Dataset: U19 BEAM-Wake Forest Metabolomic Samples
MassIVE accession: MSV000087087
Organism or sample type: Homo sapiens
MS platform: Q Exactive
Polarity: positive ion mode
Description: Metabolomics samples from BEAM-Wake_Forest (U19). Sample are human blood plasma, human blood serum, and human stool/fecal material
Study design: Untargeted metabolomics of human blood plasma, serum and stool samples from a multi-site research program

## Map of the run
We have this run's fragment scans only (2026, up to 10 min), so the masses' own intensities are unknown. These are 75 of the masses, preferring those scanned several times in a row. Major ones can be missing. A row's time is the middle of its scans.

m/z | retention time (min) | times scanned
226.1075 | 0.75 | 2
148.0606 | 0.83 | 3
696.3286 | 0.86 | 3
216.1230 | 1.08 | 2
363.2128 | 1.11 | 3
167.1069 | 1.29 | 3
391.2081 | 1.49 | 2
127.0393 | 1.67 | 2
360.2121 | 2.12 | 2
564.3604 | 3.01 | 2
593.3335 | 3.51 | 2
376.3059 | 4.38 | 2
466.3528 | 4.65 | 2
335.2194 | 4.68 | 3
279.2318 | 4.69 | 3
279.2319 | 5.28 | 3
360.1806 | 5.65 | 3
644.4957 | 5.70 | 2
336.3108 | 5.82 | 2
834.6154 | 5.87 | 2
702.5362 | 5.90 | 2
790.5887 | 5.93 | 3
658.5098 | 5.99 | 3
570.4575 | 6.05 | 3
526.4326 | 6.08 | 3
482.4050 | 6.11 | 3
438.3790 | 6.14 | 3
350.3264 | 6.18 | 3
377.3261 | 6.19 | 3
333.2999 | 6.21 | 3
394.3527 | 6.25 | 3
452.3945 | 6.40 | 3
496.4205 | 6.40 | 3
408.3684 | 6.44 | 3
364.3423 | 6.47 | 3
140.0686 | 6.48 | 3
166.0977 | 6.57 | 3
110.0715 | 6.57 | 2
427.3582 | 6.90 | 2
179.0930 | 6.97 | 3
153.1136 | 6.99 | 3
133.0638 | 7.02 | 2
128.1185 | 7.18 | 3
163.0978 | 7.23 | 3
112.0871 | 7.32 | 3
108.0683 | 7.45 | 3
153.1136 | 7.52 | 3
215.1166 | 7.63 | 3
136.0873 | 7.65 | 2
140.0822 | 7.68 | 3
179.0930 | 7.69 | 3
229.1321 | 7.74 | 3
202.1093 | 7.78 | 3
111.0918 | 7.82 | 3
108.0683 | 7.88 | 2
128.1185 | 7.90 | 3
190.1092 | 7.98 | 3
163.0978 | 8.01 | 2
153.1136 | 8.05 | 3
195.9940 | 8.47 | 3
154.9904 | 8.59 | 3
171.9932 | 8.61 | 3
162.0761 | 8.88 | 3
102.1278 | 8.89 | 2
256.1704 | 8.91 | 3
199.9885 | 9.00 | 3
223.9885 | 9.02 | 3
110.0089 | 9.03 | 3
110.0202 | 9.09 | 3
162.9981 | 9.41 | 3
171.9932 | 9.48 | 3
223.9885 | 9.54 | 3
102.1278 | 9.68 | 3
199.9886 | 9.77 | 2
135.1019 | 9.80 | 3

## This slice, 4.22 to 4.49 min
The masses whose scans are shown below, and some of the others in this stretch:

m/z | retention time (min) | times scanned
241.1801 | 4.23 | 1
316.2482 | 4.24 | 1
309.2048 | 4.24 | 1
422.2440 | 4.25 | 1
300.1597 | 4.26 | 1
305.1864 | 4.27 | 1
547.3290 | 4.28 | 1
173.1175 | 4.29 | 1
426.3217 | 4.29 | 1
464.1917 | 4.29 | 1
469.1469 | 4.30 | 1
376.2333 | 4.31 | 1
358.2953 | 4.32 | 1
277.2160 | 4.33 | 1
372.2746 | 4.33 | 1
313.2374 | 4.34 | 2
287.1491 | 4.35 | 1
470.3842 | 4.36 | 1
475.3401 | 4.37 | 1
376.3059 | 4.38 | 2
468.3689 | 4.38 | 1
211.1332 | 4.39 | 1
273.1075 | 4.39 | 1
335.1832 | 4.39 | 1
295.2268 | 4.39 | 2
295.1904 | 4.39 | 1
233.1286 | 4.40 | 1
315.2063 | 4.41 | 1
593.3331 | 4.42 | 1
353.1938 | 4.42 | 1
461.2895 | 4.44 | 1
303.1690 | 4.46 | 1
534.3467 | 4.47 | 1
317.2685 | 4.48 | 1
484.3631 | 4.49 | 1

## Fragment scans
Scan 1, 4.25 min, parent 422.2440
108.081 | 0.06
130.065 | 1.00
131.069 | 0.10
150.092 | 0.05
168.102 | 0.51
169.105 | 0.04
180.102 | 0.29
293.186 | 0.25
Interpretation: Ion C25H32N3O3+, likely [M+H]+ of C25H31N3O3; structure open.
Assigned peaks:
293.186 C16H25N2O3+
180.102 C10H14NO2+
168.102 C9H14NO2+
150.092 C9H12NO+
130.065 C9H8N+
108.081 C7H10N+

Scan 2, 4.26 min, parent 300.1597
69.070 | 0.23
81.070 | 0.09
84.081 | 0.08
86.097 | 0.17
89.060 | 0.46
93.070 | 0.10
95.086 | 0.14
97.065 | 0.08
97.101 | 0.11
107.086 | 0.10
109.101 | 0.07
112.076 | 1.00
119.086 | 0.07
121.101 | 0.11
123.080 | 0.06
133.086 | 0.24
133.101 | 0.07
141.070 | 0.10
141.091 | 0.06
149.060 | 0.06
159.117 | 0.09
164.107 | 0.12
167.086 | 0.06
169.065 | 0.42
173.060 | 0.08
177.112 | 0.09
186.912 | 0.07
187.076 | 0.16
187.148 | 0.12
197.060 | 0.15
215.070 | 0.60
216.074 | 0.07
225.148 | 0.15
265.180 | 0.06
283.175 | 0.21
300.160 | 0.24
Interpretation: Ion C18H22NO3+, likely [M+H]+ of C18H21NO3; structure open.
Assigned peaks:
300.160 C18H22NO3+ (precursor)
215.070 C13H11O3+ (loss of C5H11N)
197.060 C13H9O2+
187.148 C14H19+
187.076 C12H11O2+
173.060 C11H9O2+
169.065 C12H9O+
167.086 C13H11+
164.107 C10H14NO+
159.117 C12H15+
149.060 C9H9O2+
141.091 C8H13O2+
141.070 C11H9+
133.101 C10H13+
123.080 C8H11O+
121.101 C9H13+
119.086 C9H11+
112.076 C6H10NO+
109.101 C8H13+
107.086 C8H11+
97.101 C7H13+
97.065 C6H9O+
95.086 C7H11+
93.070 C7H9+
86.097 C5H12N+
84.081 C5H10N+
81.070 C6H9+
69.070 C5H9+
Chance of each structure for C18H21NO3 [M+H]+:
O=C(C=CC=CC=Cc1ccc(O)c(O)c1)N1CCCCC1 (0.49)
not listed (0.51)

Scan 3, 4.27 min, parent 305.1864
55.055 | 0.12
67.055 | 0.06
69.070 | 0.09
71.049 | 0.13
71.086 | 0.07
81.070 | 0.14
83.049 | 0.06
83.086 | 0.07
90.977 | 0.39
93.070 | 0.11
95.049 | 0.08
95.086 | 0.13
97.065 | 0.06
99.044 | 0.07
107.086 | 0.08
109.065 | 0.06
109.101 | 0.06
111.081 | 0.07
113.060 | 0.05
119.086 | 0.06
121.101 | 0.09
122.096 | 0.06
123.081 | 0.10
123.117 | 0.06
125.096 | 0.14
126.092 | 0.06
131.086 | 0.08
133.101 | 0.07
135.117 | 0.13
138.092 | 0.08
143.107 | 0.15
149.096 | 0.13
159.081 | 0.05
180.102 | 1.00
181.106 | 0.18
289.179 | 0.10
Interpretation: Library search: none. No confident formula. By mass alone: 149.096 C10H13O+, 143.107 C8H15O2+, 138.092 C8H12NO+, 135.117 C10H15+, 133.101 C10H13+, 131.086 C10H11+, 126.092 C7H12NO+, 125.096 C8H13O+, 123.117 C9H15+, 123.081 C8H11O+, 122.096 C8H12N+, 121.101 C9H13+, 119.086 C9H11+, 113.060 C6H9O2+, 111.081 C7H11O+, 109.101 C8H13+, 109.065 C7H9O+, 107.086 C8H11+, 99.044 C5H7O2+, 97.065 C6H9O+, 95.086 C7H11+, 95.049 C6H7O+, 93.070 C7H9+, 83.086 C6H11+, 83.049 C5H7O+, 81.070 C6H9+, 71.086 C5H11+, 71.049 C4H7O+, 69.070 C5H9+, 67.055 C5H7+, 55.055 C4H7+.

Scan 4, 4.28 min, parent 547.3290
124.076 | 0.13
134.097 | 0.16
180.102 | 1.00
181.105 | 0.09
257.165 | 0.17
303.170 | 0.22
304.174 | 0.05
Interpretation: Ion formula probably C32H43N4O4+.
Assigned peaks:
303.170 C17H23N2O3+
257.165 C16H21N2O+
180.102 C10H14NO2+
134.097 C9H12N+
124.076 C7H10NO+

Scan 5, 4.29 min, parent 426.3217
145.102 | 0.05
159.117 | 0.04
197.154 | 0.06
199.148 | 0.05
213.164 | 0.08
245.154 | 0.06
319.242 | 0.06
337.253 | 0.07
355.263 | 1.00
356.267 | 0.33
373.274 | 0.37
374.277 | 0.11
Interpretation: C24H40O5, seen as [M+NH4]+. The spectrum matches cholic acid, CC(CCC(=O)O)C1CCC2C3C(O)CC4CC(O)CCC4(C)C3CC(O)C12C (MSI level 2). Compound class: Steroids and steroid derivatives.
Assigned peaks:
373.274 C24H37O3+ (loss of 2 H2O + NH3)
355.263 C24H35O2+
337.253 C24H33O+
213.164 C16H21+
199.148 C15H19+
159.117 C12H15+
145.102 C11H13+

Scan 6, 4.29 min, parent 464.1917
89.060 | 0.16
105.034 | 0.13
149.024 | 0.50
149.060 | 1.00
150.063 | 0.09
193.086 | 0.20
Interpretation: Ion C23H30NO9+, likely [M+NH4]+ of C23H26O9; structure open. Class: Benzene and substituted derivatives.
Assigned peaks:
193.086 C11H13O3+
149.060 C9H9O2+
149.024 C8H5O3+
105.034 C7H5O+
89.060 C4H9O2+
Chance of each structure for C23H26O9 [M+NH4]+:
O=C(OCCOCCOC(=O)c1ccccc1C(=O)OCCOCCO)c1ccccc1 (in silico) (0.23)
not listed (0.77)

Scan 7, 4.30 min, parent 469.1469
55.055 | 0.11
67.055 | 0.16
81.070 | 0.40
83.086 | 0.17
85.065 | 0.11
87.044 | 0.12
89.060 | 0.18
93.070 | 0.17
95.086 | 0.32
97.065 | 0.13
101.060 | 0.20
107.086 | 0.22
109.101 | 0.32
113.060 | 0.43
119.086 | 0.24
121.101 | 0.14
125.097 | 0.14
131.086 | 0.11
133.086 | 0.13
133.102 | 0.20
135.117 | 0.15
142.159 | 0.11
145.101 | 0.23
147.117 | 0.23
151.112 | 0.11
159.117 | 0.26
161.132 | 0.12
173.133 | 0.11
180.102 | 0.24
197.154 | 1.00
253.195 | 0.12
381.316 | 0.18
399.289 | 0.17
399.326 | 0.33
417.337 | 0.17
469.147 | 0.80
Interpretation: Elutes with scan 6, and together they fit one molecule, C23H26O9, as [M+NH4]+ there and [M+Na]+ here. That would make the ion C23H26NaO9+.
Assigned peaks:
469.147 C23H26NaO9+ (precursor)
253.195 C19H25+
197.154 C12H21O2+
173.133 C13H17+
161.132 C12H17+
159.117 C12H15+
151.112 C10H15O+
147.117 C11H15+
145.101 C11H13+
135.117 C10H15+
133.102 C10H13+
133.086 C6H13O3+
131.086 C10H11+
125.097 C8H13O+
121.101 C9H13+
119.086 C9H11+
113.060 C6H9O2+
109.101 C8H13+
107.086 C8H11+
101.060 C5H9O2+
97.065 C6H9O+
95.086 C7H11+
93.070 C7H9+
89.060 C4H9O2+
87.044 C4H7O2+
85.065 C5H9O+
83.086 C6H11+
81.070 C6H9+
67.055 C5H7+
55.055 C4H7+

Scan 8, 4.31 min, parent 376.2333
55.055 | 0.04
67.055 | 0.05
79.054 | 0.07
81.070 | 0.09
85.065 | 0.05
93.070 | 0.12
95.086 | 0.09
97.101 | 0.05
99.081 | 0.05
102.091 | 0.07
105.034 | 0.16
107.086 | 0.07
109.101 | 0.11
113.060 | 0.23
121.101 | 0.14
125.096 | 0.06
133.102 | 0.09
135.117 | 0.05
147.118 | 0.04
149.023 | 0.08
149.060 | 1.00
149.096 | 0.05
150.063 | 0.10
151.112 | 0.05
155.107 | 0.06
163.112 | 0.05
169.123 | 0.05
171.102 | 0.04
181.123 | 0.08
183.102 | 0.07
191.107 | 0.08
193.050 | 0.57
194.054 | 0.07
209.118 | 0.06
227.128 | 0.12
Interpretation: Ion formula probably C18H34NO7+. A better scan would help confirm this.
Assigned peaks:
227.128 C12H19O4+
193.050 C10H9O4+
191.107 C12H15O2+
183.102 C10H15O3+
181.123 C11H17O2+
171.102 C9H15O3+
169.123 C10H17O2+
163.112 C11H15O+
155.107 C9H15O2+
151.112 C10H15O+
149.096 C10H13O+
149.060 C9H9O2+
149.023 C8H5O3+
147.118 C11H15+
135.117 C10H15+
133.102 C10H13+
125.096 C8H13O+
121.101 C9H13+
113.060 C6H9O2+
109.101 C8H13+
107.086 C8H11+
105.034 C7H5O+
102.091 C5H12NO+
99.081 C6H11O+
97.101 C7H13+
95.086 C7H11+
93.070 C7H9+
85.065 C5H9O+
81.070 C6H9+
79.054 C6H7+
67.055 C5H7+
55.055 C4H7+

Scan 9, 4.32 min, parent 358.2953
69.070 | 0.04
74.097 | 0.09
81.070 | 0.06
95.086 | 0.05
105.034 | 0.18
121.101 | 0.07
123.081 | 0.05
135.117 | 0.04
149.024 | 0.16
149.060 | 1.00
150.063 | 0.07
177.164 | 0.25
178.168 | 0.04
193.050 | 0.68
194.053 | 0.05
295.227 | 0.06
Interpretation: Composition C20H40NO4+; not identified further. This ion alone may not settle the call.
Assigned peaks:
295.227 C18H31O3+
177.164 C13H21+
149.060 C9H9O2+
135.117 C10H15+
123.081 C8H11O+
121.101 C9H13+
105.034 C7H5O+
95.086 C7H11+
81.070 C6H9+
74.097 C4H12N+
69.070 C5H9+

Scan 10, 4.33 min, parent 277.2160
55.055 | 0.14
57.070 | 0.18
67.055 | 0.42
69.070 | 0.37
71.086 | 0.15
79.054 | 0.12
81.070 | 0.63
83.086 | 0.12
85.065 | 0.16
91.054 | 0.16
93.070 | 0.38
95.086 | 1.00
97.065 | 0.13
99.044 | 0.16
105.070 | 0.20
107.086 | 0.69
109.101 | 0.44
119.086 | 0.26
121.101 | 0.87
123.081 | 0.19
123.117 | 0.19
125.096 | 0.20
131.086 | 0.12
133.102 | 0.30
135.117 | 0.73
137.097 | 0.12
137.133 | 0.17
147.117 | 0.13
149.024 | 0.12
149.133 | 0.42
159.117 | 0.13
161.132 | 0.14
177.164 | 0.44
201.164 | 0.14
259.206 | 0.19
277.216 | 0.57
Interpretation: Composition C18H29O2+; not identified further. Class: Fatty Acyls.
Assigned peaks:
277.216 C18H29O2+ (precursor)
259.206 C18H27O+ (loss of H2O)
201.164 C15H21+ (loss of C3H8O2)
177.164 C13H21+
161.132 C12H17+
159.117 C12H15+
149.133 C11H17+
147.117 C11H15+
137.133 C10H17+
137.097 C9H13O+
135.117 C10H15+
133.102 C10H13+
131.086 C10H11+
125.096 C8H13O+
123.117 C9H15+
123.081 C8H11O+
121.101 C9H13+
119.086 C9H11+
109.101 C8H13+
107.086 C8H11+
105.070 C8H9+
99.044 C5H7O2+
97.065 C6H9O+
95.086 C7H11+
93.070 C7H9+
91.054 C7H7+
85.065 C5H9O+
83.086 C6H11+
81.070 C6H9+
79.054 C6H7+
71.086 C5H11+
69.070 C5H9+
67.055 C5H7+
57.070 C4H9+
55.055 C4H7+

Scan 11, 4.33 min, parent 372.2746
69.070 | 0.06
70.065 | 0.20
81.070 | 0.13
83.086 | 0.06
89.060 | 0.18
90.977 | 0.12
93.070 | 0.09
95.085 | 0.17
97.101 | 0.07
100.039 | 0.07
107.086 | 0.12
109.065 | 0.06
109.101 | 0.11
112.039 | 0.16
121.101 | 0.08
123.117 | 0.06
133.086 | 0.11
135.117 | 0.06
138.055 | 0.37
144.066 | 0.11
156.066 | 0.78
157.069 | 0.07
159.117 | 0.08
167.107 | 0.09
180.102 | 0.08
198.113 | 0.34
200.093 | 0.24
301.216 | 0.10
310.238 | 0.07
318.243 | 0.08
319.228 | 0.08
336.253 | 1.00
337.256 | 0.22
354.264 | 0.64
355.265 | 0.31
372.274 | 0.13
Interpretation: Ion C20H38NO5+, likely [M+H]+ of C20H37NO5; structure open.
Assigned peaks:
372.274 C20H38NO5+ (precursor)
354.264 C20H36NO4+ (loss of H2O)
336.253 C20H34NO3+ (loss of 2 H2O)
319.228 C20H31O3+ (loss of 2 H2O + NH3)
318.243 C20H32NO2+ (loss of 3 H2O)
310.238 C18H32NO3+ (loss of C2H6O2)
301.216 C20H29O2+
200.093 C9H14NO4+
198.113 C10H16NO3+
180.102 C10H14NO2+
167.107 C10H15O2+
159.117 C12H15+
156.066 C7H10NO3+
144.066 C6H10NO3+
138.055 C7H8NO2+
135.117 C10H15+
123.117 C9H15+
121.101 C9H13+
112.039 C5H6NO2+
109.101 C8H13+
109.065 C7H9O+
107.086 C8H11+
100.039 C4H6NO2+
97.101 C7H13+
95.085 C7H11+
93.070 C7H9+
83.086 C6H11+
81.070 C6H9+
70.065 C4H8N+
69.070 C5H9+

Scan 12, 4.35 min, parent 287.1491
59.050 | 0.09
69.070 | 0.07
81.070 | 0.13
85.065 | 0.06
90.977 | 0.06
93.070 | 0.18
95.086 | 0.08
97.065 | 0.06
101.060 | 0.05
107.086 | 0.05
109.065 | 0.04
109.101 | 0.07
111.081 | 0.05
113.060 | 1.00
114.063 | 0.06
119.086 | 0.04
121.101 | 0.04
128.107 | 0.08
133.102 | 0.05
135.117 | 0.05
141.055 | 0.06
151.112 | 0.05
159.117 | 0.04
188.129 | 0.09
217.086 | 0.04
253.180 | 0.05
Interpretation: Ion C14H23O6+, likely [M+H]+ of C14H22O6; structure open.
Assigned peaks:
217.086 C13H13O3+
159.117 C12H15+
151.112 C10H15O+
141.055 C7H9O3+
135.117 C10H15+
133.102 C10H13+
121.101 C9H13+
119.086 C9H11+
113.060 C6H9O2+
111.081 C7H11O+
109.101 C8H13+
109.065 C7H9O+
107.086 C8H11+
101.060 C5H9O2+
97.065 C6H9O+
95.086 C7H11+
93.070 C7H9+
85.065 C5H9O+
81.070 C6H9+
69.070 C5H9+
59.050 C3H7O+
Chance of each structure for C14H22O6 [M+H]+:
C=C(C)C(=O)OCCOCCOCCOC(=O)C(=C)C (0.38)
9,10-dihydro-(6R,11R,12R,14R)-colletodiol, CC1CC(O)C(O)CCC(=O)OC(C)CC=CC(=O)O1 (0.08)
C=C(C)COC(=O)COC(C)OCC(=O)OCC(=C)C (0.05)
not listed (0.49)

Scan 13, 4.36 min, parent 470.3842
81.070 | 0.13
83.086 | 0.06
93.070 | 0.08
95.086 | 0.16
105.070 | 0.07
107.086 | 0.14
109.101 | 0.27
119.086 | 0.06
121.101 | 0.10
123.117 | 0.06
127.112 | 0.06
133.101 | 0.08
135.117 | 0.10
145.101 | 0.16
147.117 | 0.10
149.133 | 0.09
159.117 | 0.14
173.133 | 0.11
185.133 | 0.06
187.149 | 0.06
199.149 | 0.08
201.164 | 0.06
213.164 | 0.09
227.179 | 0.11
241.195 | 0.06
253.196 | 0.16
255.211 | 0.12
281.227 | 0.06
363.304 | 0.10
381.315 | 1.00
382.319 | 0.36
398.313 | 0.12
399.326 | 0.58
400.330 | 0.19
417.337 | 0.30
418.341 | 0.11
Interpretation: Ion C27H52NO5+, likely [M+NH4]+ of C27H48O5; structure open.
Assigned peaks:
417.337 C27H45O3+ (loss of 2 H2O + NH3)
399.326 C27H43O2+
381.315 C27H41O+
255.211 C19H27+
253.196 C19H25+
241.195 C18H25+
227.179 C17H23+
213.164 C16H21+
201.164 C15H21+
199.149 C15H19+
187.149 C14H19+
185.133 C14H17+
173.133 C13H17+
159.117 C12H15+
149.133 C11H17+
147.117 C11H15+
145.101 C11H13+
135.117 C10H15+
133.101 C10H13+
127.112 C8H15O+
123.117 C9H15+
121.101 C9H13+
119.086 C9H11+
109.101 C8H13+
107.086 C8H11+
105.070 C8H9+
95.086 C7H11+
93.070 C7H9+
83.086 C6H11+
81.070 C6H9+
Chance of each structure for C27H48O5 [M+NH4]+:
5beta-Bufol, CC(CCCC(C)(O)CO)C1CCC2C3C(O)CC4CC(O)CCC4(C)C3CC(O)C12C (0.14)
5b-Cholestane-3a,7a,12a,24,25-pentol, CC(CCC(O)C(C)(C)O)C1CCC2C3C(O)CC4CC(O)CCC4(C)C3CC(O)C12C (0.08)
5b-Cholestane-3a,7a,12a,23R,25-pentol, CC(CC(O)CC(C)(C)O)C1CCC2C3C(O)CC4CC(O)CCC4(C)C3CC(O)C12C (0.05)
5beta-cholestane-3alpha,7alpha,12alpha,24,26-pentol, CC(CO)C(O)CCC(C)C1CCC2C3C(O)CC4CC(O)CCC4(C)C3CC(O)C12C (0.04)
not listed (0.69)

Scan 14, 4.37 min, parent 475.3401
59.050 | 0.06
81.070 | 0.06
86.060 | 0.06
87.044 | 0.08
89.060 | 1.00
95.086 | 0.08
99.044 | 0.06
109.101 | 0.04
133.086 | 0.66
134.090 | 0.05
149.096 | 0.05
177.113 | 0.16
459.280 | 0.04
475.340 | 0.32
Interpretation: Comes out with scan 13, and together they fit one molecule, C27H48O5, as [M+NH4]+ there and [M+Na]+ here. That would make the ion C27H48NaO5+.
Assigned peaks:
475.340 C27H48NaO5+ (precursor)
149.096 C10H13O+
109.101 C8H13+
99.044 C5H7O2+
95.086 C7H11+
87.044 C4H7O2+
81.070 C6H9+
59.050 C3H7O+

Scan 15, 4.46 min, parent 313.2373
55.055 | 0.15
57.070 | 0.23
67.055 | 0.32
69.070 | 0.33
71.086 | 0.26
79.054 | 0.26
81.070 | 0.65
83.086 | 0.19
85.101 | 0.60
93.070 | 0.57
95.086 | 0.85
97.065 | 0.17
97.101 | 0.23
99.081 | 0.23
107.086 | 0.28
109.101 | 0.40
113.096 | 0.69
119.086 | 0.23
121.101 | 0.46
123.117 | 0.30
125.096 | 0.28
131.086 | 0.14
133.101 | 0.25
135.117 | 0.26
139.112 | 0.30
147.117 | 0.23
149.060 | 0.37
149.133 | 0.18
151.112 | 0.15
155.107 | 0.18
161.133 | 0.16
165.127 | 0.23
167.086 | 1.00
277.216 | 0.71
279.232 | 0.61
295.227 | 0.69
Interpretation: Level 3: related to the [M+H-H2O]+ ion of 8-hydroxy-8-(3-octyloxiran-2-yl)octanoic acid, CCCCCCCCC1OC1C(O)CCCCCCC(=O)O, with +O (+15.9949 Da). Ion formula C18H33O4+. The scaffold is a hypothesis.
Assigned peaks:
295.227 C18H31O3+ (loss of H2O)
277.216 C18H29O2+ (loss of 2 H2O)
165.127 C11H17O+
161.133 C12H17+
151.112 C10H15O+
149.133 C11H17+
147.117 C11H15+
139.112 C9H15O+
135.117 C10H15+
131.086 C10H11+
125.096 C8H13O+
123.117 C9H15+
121.101 C9H13+
119.086 C9H11+
113.096 C7H13O+
109.101 C8H13+
107.086 C8H11+
99.081 C6H11O+
97.101 C7H13+
97.065 C6H9O+
95.086 C7H11+
93.070 C7H9+
85.101 C6H13+
83.086 C6H11+
81.070 C6H9+
79.054 C6H7+
71.086 C5H11+
69.070 C5H9+
67.055 C5H7+
57.070 C4H9+
55.055 C4H7+

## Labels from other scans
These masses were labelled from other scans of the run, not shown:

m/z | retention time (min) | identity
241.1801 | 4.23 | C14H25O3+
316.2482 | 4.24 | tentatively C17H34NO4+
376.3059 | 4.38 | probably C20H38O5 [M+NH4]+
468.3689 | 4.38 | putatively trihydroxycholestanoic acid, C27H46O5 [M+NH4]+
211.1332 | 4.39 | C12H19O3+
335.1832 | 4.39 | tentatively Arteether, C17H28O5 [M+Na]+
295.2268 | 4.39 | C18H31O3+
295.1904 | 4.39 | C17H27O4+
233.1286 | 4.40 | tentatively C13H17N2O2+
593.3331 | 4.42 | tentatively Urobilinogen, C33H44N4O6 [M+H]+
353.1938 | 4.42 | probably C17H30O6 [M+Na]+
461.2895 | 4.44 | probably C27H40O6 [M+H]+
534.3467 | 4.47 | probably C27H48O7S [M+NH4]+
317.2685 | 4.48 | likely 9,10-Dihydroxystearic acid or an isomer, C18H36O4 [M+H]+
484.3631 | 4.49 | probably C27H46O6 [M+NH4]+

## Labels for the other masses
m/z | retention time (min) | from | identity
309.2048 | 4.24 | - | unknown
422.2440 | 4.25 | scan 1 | probably C25H31N3O3 [M+H]+
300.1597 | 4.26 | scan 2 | probably C18H21NO3 [M+H]+
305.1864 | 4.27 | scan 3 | unknown
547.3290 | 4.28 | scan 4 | tentatively C32H43N4O4+
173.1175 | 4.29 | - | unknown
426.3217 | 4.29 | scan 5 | putatively cholic acid, C24H40O5 [M+NH4]+
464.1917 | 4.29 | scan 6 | probably C23H26O9 [M+NH4]+
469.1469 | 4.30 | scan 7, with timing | probably [M+Na]+ of the molecule that gives 464.1917 (C23H26O9)
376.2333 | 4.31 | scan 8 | tentatively C18H34NO7+
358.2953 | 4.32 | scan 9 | probably C20H40NO4+
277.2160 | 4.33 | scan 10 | C18H29O2+
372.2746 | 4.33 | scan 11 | probably C20H37NO5 [M+H]+
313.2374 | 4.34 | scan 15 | C18H33O4+
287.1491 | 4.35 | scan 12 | probably C14H22O6 [M+H]+
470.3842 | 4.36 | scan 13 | probably C27H48O5 [M+NH4]+
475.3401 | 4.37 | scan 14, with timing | probably [M+Na]+ of the molecule that gives 470.3842 (C27H48O5)
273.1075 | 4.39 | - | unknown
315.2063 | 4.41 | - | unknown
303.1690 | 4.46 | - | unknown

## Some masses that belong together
- At 4.29 min, 2 masses probably come from one molecule, C23H26O9: 464.1917 [M+NH4]+ and 469.1469 [M+Na]+.
- At 4.36 min, 2 masses probably come from one molecule, C27H48O5: 470.3842 [M+NH4]+ and 475.3401 [M+Na]+.